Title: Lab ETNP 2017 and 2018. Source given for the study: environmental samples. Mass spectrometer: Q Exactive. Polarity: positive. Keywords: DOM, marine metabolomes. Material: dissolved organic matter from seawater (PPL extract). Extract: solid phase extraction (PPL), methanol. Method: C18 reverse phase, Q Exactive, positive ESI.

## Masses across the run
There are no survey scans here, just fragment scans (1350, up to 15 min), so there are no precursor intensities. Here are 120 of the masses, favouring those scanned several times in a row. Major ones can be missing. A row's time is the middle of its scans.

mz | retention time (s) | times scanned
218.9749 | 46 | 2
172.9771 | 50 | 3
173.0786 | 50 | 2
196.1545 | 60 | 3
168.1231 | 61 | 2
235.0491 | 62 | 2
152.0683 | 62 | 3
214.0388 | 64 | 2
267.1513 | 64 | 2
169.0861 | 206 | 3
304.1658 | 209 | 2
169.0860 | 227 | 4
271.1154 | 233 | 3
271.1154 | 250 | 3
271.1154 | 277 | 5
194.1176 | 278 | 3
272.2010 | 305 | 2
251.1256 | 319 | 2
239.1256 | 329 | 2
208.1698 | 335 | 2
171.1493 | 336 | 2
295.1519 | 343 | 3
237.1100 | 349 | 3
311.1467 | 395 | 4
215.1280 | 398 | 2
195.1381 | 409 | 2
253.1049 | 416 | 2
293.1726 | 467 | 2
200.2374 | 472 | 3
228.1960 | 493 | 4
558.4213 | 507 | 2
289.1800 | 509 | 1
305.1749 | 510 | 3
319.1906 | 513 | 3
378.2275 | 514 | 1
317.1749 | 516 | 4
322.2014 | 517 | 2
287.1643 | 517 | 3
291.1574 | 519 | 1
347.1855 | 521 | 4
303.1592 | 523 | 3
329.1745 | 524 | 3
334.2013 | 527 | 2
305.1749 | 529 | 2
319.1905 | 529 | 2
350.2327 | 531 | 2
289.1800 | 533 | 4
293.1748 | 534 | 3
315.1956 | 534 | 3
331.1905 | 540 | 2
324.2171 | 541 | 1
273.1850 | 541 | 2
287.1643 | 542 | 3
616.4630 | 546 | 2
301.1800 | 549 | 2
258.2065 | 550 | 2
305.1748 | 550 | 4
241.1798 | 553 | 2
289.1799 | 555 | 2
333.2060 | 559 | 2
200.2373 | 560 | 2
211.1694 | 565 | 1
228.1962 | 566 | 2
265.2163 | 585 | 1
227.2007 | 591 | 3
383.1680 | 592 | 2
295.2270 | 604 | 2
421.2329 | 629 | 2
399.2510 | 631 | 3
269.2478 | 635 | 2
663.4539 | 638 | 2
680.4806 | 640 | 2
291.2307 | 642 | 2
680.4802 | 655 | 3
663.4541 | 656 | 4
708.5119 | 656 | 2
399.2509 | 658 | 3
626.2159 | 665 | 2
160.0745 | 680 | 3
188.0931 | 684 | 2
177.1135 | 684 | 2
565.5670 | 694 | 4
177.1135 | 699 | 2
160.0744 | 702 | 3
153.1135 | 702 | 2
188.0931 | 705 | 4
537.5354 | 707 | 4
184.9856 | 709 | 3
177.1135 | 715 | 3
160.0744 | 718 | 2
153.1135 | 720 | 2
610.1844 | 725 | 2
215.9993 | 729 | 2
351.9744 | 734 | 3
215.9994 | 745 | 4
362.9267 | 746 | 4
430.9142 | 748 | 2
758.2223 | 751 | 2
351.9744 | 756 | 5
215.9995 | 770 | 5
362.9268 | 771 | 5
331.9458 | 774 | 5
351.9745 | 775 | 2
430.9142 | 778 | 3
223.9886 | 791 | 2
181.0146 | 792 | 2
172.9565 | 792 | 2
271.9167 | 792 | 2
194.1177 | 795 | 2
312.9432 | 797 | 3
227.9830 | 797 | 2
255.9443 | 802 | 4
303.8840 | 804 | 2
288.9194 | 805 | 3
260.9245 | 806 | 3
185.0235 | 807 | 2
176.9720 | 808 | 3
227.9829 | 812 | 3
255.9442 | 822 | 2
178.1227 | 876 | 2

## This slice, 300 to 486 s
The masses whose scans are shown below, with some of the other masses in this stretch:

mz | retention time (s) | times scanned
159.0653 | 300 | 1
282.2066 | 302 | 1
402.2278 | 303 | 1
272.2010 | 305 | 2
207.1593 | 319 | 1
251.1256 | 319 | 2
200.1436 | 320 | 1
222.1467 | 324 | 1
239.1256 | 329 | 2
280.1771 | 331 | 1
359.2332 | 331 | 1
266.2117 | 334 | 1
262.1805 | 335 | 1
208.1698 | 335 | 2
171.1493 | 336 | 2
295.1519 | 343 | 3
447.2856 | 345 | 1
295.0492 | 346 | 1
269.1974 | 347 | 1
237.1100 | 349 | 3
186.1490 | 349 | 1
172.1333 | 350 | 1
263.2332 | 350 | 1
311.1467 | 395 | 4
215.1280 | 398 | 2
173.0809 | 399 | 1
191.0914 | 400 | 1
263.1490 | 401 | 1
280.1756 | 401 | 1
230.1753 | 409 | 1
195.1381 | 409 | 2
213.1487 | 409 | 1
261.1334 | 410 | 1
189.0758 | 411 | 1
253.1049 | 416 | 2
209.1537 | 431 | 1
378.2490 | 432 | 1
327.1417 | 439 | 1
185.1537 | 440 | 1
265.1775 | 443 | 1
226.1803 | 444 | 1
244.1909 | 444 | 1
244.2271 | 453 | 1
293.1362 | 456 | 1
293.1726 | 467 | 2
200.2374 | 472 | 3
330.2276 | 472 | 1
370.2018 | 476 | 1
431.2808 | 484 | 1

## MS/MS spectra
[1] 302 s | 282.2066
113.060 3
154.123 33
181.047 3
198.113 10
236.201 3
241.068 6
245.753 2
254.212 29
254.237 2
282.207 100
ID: Likely formula C16H27NO3 ([M+H]+, ion C16H28NO3+).
Peak assignments:
113.060 = C6H9O2+
154.123 = C9H16NO+
198.113 = C10H16NO3+ (C6H12 lost)
236.201 = C15H26NO+ (CH2O2 lost)
254.212 = C15H28NO2+ (CO lost)
282.207 = C16H28NO3+ (precursor)

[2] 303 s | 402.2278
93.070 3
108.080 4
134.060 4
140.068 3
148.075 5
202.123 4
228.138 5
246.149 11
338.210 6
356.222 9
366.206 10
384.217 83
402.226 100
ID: C23H31NO5, [M+H]+: C123CCC(O1)C(C)CC(=O)C(O)C(O2)C1C=C(C=C)CCC12CCN=C2C(O)C3 or an isomer (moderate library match).
Peak assignments:
93.070 = C7H9+
108.080 = C7H10N+
134.060 = C8H8NO+
148.075 = C9H10NO+
202.123 = C13H16NO+
228.138 = C15H18NO+
246.149 = C15H20NO2+
356.222 = C22H30NO3+ (CH2O2 lost)
366.206 = C23H28NO3+ (2 H2O lost)
384.217 = C23H30NO4+ (H2O lost)
402.226 = C23H32NO5+ (precursor)

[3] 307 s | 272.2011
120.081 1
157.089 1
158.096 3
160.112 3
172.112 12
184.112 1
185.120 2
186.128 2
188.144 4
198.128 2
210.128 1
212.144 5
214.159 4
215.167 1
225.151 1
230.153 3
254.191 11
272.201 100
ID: Likely formula C18H25NO ([M+H]+, ion C18H26NO+).
Peak assignments:
120.081 = C8H10N+
158.096 = C11H12N+
160.112 = C11H14N+
172.112 = C12H14N+
184.112 = C13H14N+ (C5H12O lost)
185.120 = C13H15N+•
186.128 = C13H16N+ (C5H10O lost)
188.144 = C13H18N+ (C5H8O lost)
198.128 = C14H16N+ (C4H10O lost)
210.128 = C15H16N+
212.144 = C15H18N+ (C3H8O lost)
214.159 = C15H20N+ (C3H6O lost)
230.153 = C15H20NO+ (C3H6 lost)
254.191 = C18H24N+ (H2O lost)
272.201 = C18H26NO+ (precursor)

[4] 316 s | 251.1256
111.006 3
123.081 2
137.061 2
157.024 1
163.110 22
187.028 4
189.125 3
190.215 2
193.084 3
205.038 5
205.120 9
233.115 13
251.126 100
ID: Likely formula C12H20O4 ([M+Na]+, ion C12H20NaO4+).
Peak assignments:
111.006 = C3H4NaO3+
123.081 = C8H11O+
137.061 = C8H9O2+
163.110 = C9H16NaO+ (C3H4O3 lost)
189.125 = C11H18NaO+ (CH2O3 lost)
193.084 = C9H14NaO3+ (C3H6O lost)
205.120 = C11H18NaO2+ (CH2O2 lost)
233.115 = C12H18NaO3+ (H2O lost)
251.126 = C12H20NaO4+ (precursor)

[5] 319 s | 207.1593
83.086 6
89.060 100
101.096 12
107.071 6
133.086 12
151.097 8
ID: C10H22O4, seen as [M+H]+; assigned to Triethylene glycol monobutyl ether, CCCCOCCOCCOCCO. Class: Organooxygen compounds.
Structure candidates for C10H22O4 [M+H]+, most likely first:
Triethylene glycol monobutyl ether, CCCCOCCOCCOCCO (0.98)
other (0.02)
Peak assignments:
83.086 = C6H11+
89.060 = C4H9O2+ (piece *CCOCCO)
101.096 = C6H13O+ (piece *CCOCCCC)
107.071 = C4H11O3+ (piece *OCCOCCO)
133.086 = C6H13O3+ (piece *CCOCCOCCO)
151.097 = C6H15O4+ (piece *OCCOCCOCCO)

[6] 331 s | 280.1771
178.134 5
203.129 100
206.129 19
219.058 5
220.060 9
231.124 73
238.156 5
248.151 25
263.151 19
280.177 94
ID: Likely formula C13H21N5O2 ([M+H]+, ion C13H22N5O2+).
Peak assignments:
178.134 = C10H16N3+
203.129 = C11H15N4+ (C2H7NO2 lost)
206.129 = C11H16N3O+ (C2H6N2O lost)
231.124 = C12H15N4O+
238.156 = C12H20N3O2+ (CH2N2 lost)
248.151 = C12H18N5O+ (CH4O lost)
263.151 = C13H19N4O2+ (NH3 lost)
280.177 = C13H22N5O2+ (precursor)

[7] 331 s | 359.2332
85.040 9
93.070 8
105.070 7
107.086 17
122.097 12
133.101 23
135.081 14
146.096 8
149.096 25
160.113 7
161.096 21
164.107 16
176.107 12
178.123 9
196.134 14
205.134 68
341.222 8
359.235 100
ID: The ion is C21H31N2O3+.
Peak assignments:
85.040 = C3H5N2O+
93.070 = C7H9+
105.070 = C8H9+
107.086 = C8H11+
122.097 = C8H12N+
133.101 = C10H13+
135.081 = C9H11O+
146.096 = C10H12N+
149.096 = C10H13O+
160.113 = C11H14N+
161.096 = C11H13O+
164.107 = C10H14NO+
176.107 = C11H14NO+
178.123 = C11H16NO+
196.134 = C11H18NO2+
205.134 = C12H17N2O+
341.222 = C21H29N2O2+ (H2O lost)
359.235 = C21H31N2O3+ (precursor)

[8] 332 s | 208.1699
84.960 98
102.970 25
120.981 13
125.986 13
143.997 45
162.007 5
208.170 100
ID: Tentative composition C13H22NO+. This ion alone may not settle the call. Much of the strong signal is not assigned to this ion.

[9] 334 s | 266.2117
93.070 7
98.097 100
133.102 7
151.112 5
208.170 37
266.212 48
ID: The ion is C16H28NO2+.
Peak assignments:
93.070 = C7H9+
98.097 = C6H12N+
133.102 = C10H13+
151.112 = C10H15O+
208.170 = C13H22NO+ (C3H6O lost)
266.212 = C16H28NO2+ (precursor)

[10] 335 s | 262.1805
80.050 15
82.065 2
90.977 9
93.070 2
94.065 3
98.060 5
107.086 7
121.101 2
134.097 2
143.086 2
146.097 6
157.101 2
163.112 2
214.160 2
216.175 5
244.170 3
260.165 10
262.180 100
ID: The ion is C16H24NO2+.
Peak assignments:
80.050 = C5H6N+
82.065 = C5H8N+
93.070 = C7H9+
94.065 = C6H8N+
98.060 = C5H8NO+
107.086 = C8H11+
121.101 = C9H13+
134.097 = C9H12N+
143.086 = C11H11+
146.097 = C10H12N+
157.101 = C12H13+
163.112 = C11H15O+ (C5H9NO lost)
214.160 = C15H20N+ (CH4O2 lost)
216.175 = C15H22N+ (CH2O2 lost)
244.170 = C16H22NO+ (H2O lost)
262.180 = C16H24NO2+ (precursor)

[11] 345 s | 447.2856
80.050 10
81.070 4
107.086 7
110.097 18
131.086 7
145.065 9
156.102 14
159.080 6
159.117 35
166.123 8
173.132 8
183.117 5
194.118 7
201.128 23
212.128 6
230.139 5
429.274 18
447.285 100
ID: The ion is C25H39N2O5+.
Peak assignments:
80.050 = C5H6N+
81.070 = C6H9+
107.086 = C8H11+
110.097 = C7H12N+
131.086 = C10H11+
145.065 = C10H9O+
156.102 = C8H14NO2+
159.080 = C11H11O+
159.117 = C12H15+
166.123 = C10H16NO+
173.132 = C13H17+
183.117 = C14H15+
194.118 = C11H16NO2+
201.128 = C14H17O+
212.128 = C11H18NO3+
230.139 = C11H20NO4+
429.274 = C25H37N2O4+ (H2O lost)
447.285 = C25H39N2O5+ (precursor)

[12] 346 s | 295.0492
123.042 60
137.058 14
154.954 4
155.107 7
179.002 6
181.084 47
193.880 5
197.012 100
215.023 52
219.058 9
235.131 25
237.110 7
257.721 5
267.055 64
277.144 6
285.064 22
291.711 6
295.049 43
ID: Likely metal adduct ion. This scan alone may not settle the call.

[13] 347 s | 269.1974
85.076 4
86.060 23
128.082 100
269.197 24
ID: Tentative composition C13H25N4O2+.
Peak assignments:
85.076 = C4H9N2+
86.060 = C4H8NO+
128.082 = C5H10N3O+
269.197 = C13H25N4O2+ (precursor)

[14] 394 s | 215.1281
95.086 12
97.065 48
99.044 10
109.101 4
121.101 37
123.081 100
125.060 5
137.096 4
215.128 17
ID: The ion is C11H19O4+.
Peak assignments:
95.086 = C7H11+
97.065 = C6H9O+
99.044 = C5H7O2+
109.101 = C8H13+
121.101 = C9H13+ (C2H6O4 lost)
123.081 = C8H11O+ (C3H8O3 lost)
125.060 = C7H9O2+ (C4H10O2 lost)
137.096 = C9H13O+ (C2H6O3 lost)
215.128 = C11H19O4+ (precursor)

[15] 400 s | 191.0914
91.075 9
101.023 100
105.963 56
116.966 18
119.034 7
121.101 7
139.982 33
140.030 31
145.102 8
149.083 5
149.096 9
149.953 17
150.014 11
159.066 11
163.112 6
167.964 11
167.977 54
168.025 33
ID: Likely formula C8H14O5 ([M+H]+, ion C8H15O5+). Much of the strong signal is not assigned to this ion.

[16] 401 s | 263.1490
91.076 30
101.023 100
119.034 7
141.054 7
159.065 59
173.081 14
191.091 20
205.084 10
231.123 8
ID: The ion is C12H23O6+.
Peak assignments:
91.076 = C4H11O2+
101.023 = C4H5O3+
119.034 = C4H7O4+
141.054 = C7H9O3+
159.065 = C7H11O4+
173.081 = C8H13O4+ (C4H10O2 lost)
191.091 = C8H15O5+ (C4H8O lost)
231.123 = C11H19O5+ (CH4O lost)

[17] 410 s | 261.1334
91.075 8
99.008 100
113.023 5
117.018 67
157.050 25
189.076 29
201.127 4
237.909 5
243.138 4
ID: Likely formula C12H20O6 ([M+H]+, ion C12H21O6+).
Peak assignments:
91.075 = C4H11O2+
99.008 = C4H3O3+
113.023 = C5H5O3+
117.018 = C4H5O4+
157.050 = C7H9O4+
189.076 = C8H13O5+ (C4H8O lost)

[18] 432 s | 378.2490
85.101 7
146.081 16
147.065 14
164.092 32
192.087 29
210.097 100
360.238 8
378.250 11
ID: The ion is C18H36NO7+.
Peak assignments:
85.101 = C6H13+
146.081 = C6H12NO3+
147.065 = C6H11O4+
164.092 = C6H14NO4+
192.087 = C7H14NO5+
210.097 = C7H16NO6+
360.238 = C18H34NO6+ (H2O lost)
378.250 = C18H36NO7+ (precursor)

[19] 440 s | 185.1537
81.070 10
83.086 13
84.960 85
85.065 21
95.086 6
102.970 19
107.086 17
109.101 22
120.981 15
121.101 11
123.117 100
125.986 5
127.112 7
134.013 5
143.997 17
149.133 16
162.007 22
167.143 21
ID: Likely formula C11H20O2 ([M+H]+, ion C11H21O2+).
Structure candidates for C11H20O2 [M+H]+, most likely first:
delta-Undecalactone, CCCCCCC1CCCC(=O)O1 (0.06)
1-(2-hydroxy-2,6,6-trimethylcyclohexyl)ethanone, CC(=O)C1C(C)(C)CCCC1(C)O (0.05)
other (0.89)
Peak assignments:
81.070 = C6H9+
83.086 = C6H11+
85.065 = C5H9O+
95.086 = C7H11+ (C4H10O2 lost)
107.086 = C8H11+
109.101 = C8H13+ (C3H8O2 lost)
121.101 = C9H13+
123.117 = C9H15+ (C2H6O2 lost)
127.112 = C8H15O+ (C3H6O lost)
149.133 = C11H17+ (2 H2O lost)
167.143 = C11H19O+ (H2O lost)

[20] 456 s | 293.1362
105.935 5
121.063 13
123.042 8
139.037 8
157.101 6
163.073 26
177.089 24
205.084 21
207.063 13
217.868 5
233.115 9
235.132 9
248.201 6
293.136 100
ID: Likely formula C14H22O5 ([M+Na]+, ion C14H22NaO5+).
Peak assignments:
121.063 = C6H10NaO+
123.042 = C5H8NaO2+
139.037 = C5H8NaO3+
157.101 = C12H13+
163.073 = C8H12NaO2+
177.089 = C9H14NaO2+
205.084 = C10H14NaO3+ (C4H8O2 lost)
207.063 = C9H12NaO4+ (C5H10O lost)
233.115 = C12H18NaO3+ (C2H4O2 lost)
235.132 = C14H19O3+
293.136 = C14H22NaO5+ (precursor)

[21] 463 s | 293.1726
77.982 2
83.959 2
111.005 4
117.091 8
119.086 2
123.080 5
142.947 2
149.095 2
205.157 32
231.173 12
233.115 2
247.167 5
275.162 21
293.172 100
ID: Likely formula C15H26O4 ([M+Na]+, ion C15H26NaO4+).
Peak assignments:
111.005 = C3H4NaO3+
117.091 = C6H13O2+
119.086 = C9H11+
123.080 = C8H11O+
205.157 = C12H22NaO+ (C3H4O3 lost)
231.173 = C14H24NaO+ (CH2O3 lost)
233.115 = C12H18NaO3+ (C3H8O lost)
247.167 = C14H24NaO2+ (CH2O2 lost)
275.162 = C15H24NaO3+ (H2O lost)
293.172 = C15H26NaO4+ (precursor)

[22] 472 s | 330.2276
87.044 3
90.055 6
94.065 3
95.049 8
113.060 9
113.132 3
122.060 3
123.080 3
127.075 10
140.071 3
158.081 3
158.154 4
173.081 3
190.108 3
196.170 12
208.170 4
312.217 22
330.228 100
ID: The ion is C17H32NO5+.
Peak assignments:
87.044 = C4H7O2+
90.055 = C3H8NO2+
94.065 = C6H8N+
95.049 = C6H7O+
113.060 = C6H9O2+
113.132 = C8H17+
122.060 = C7H8NO+
123.080 = C8H11O+
127.075 = C7H11O2+
140.071 = C7H10NO2+
158.081 = C7H12NO3+
158.154 = C9H20NO+
173.081 = C8H13O4+
190.108 = C8H16NO4+
196.170 = C12H22NO+
208.170 = C13H22NO+
312.217 = C17H30NO4+ (H2O lost)
330.228 = C17H32NO5+ (precursor)

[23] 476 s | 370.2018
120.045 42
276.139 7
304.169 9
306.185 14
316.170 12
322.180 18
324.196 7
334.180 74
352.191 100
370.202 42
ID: The ion is C22H28NO4+.
Peak assignments:
120.045 = C7H6NO+
276.139 = C19H18NO+
304.169 = C21H22NO+
306.185 = C21H24NO+ (CH2O2 + H2O lost)
316.170 = C22H22NO+ (3 H2O lost)
322.180 = C21H24NO2+ (CH4O2 lost)
324.196 = C21H26NO2+ (CH2O2 lost)
334.180 = C22H24NO2+ (2 H2O lost)
352.191 = C22H26NO3+ (H2O lost)
370.202 = C22H28NO4+ (precursor)

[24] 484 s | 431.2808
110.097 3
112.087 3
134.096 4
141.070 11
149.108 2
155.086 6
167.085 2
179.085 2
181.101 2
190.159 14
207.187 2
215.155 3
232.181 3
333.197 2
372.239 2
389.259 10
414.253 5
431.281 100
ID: Likely formula C27H34N4O ([M+H]+, ion C27H35N4O+). Class: Naphthalenes.
Peak assignments:
110.097 = C7H12N+
112.087 = C5H10N3+
134.096 = C9H12N+
141.070 = C11H9+
149.108 = C9H13N2+
155.086 = C12H11+
167.085 = C13H11+
179.085 = C14H11+
181.101 = C14H13+
190.159 = C13H20N+
207.187 = C13H23N2+
215.155 = C14H19N2+
232.181 = C14H22N3+
333.197 = C22H25N2O+ (C5H10N2 lost)
389.259 = C26H33N2O+ (CH2N2 lost)
414.253 = C27H32N3O+ (NH3 lost)
431.281 = C27H35N4O+ (precursor)

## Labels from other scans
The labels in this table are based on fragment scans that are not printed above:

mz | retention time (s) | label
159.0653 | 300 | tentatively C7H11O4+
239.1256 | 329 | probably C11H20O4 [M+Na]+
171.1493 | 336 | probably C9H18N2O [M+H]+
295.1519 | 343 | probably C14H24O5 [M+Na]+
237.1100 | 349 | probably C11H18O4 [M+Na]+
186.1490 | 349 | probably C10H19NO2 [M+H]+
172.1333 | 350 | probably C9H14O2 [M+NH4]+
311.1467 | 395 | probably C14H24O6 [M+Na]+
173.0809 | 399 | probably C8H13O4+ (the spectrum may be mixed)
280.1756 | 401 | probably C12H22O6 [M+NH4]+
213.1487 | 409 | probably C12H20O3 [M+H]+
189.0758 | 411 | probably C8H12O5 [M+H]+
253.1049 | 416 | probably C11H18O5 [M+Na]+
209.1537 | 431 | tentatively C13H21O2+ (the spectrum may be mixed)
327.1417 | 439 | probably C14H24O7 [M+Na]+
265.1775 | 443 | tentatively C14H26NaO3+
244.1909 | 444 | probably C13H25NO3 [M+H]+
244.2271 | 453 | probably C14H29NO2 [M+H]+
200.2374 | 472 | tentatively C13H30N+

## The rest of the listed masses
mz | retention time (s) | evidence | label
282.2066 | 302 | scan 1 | probably C16H27NO3 [M+H]+
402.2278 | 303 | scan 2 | tentatively C=CC1=CC2C3OC4(CCC(O4)C(C)CC(=O)C3O)CC(O)C3=NCCC32CC1 or an isomer, C23H31NO5 [M+H]+
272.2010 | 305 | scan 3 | probably C18H25NO [M+H]+
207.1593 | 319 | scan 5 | Triethylene glycol monobutyl ether, C10H22O4 [M+H]+, usually a lab contaminant
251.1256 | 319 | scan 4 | probably C12H20O4 [M+Na]+
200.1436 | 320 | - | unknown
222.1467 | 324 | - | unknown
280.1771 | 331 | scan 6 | probably C13H21N5O2 [M+H]+
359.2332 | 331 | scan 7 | C21H31N2O3+
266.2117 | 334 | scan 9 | C16H28NO2+
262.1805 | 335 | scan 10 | C16H24NO2+
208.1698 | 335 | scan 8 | tentatively C13H22NO+ (the spectrum may be mixed)
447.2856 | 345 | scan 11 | C25H39N2O5+
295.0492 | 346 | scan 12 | probably a metal adduct ion
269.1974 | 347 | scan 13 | tentatively C13H25N4O2+
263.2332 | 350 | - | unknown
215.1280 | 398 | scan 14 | C11H19O4+
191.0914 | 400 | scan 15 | probably C8H14O5 [M+H]+ (the spectrum may be mixed)
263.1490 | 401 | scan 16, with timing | probably [M+H]+ of the molecule that gives 280.1756 (C12H22O6)
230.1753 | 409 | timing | probably [M+NH4]+ of the molecule that gives 213.1487 (C12H20O3)
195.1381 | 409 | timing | probably [M+H-H2O]+ of the molecule that gives 213.1487 (C12H20O3)
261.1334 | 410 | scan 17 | probably C12H20O6 [M+H]+
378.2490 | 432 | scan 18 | C18H36NO7+
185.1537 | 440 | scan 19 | probably C11H20O2 [M+H]+
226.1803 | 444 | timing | probably [M+H-H2O]+ of the molecule that gives 244.1909 (C13H25NO3)
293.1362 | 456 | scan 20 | probably C14H22O5 [M+Na]+
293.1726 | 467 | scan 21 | probably C15H26O4 [M+Na]+
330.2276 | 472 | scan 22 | C17H32NO5+
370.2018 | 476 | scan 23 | C22H28NO4+
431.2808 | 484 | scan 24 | probably C27H34N4O [M+H]+

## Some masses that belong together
- At 401 s, 2 masses probably come from one molecule, C12H22O6: 280.1756 [M+NH4]+ and 263.1490 [M+H]+.
- At 409 s, 3 masses probably come from one molecule, C12H20O3: 213.1487 [M+H]+, 230.1753 [M+NH4]+ and 195.1381 [M+H-H2O]+.
- At 444 s, 2 masses probably come from one molecule, C13H25NO3: 244.1909 [M+H]+ and 226.1803 [M+H-H2O]+.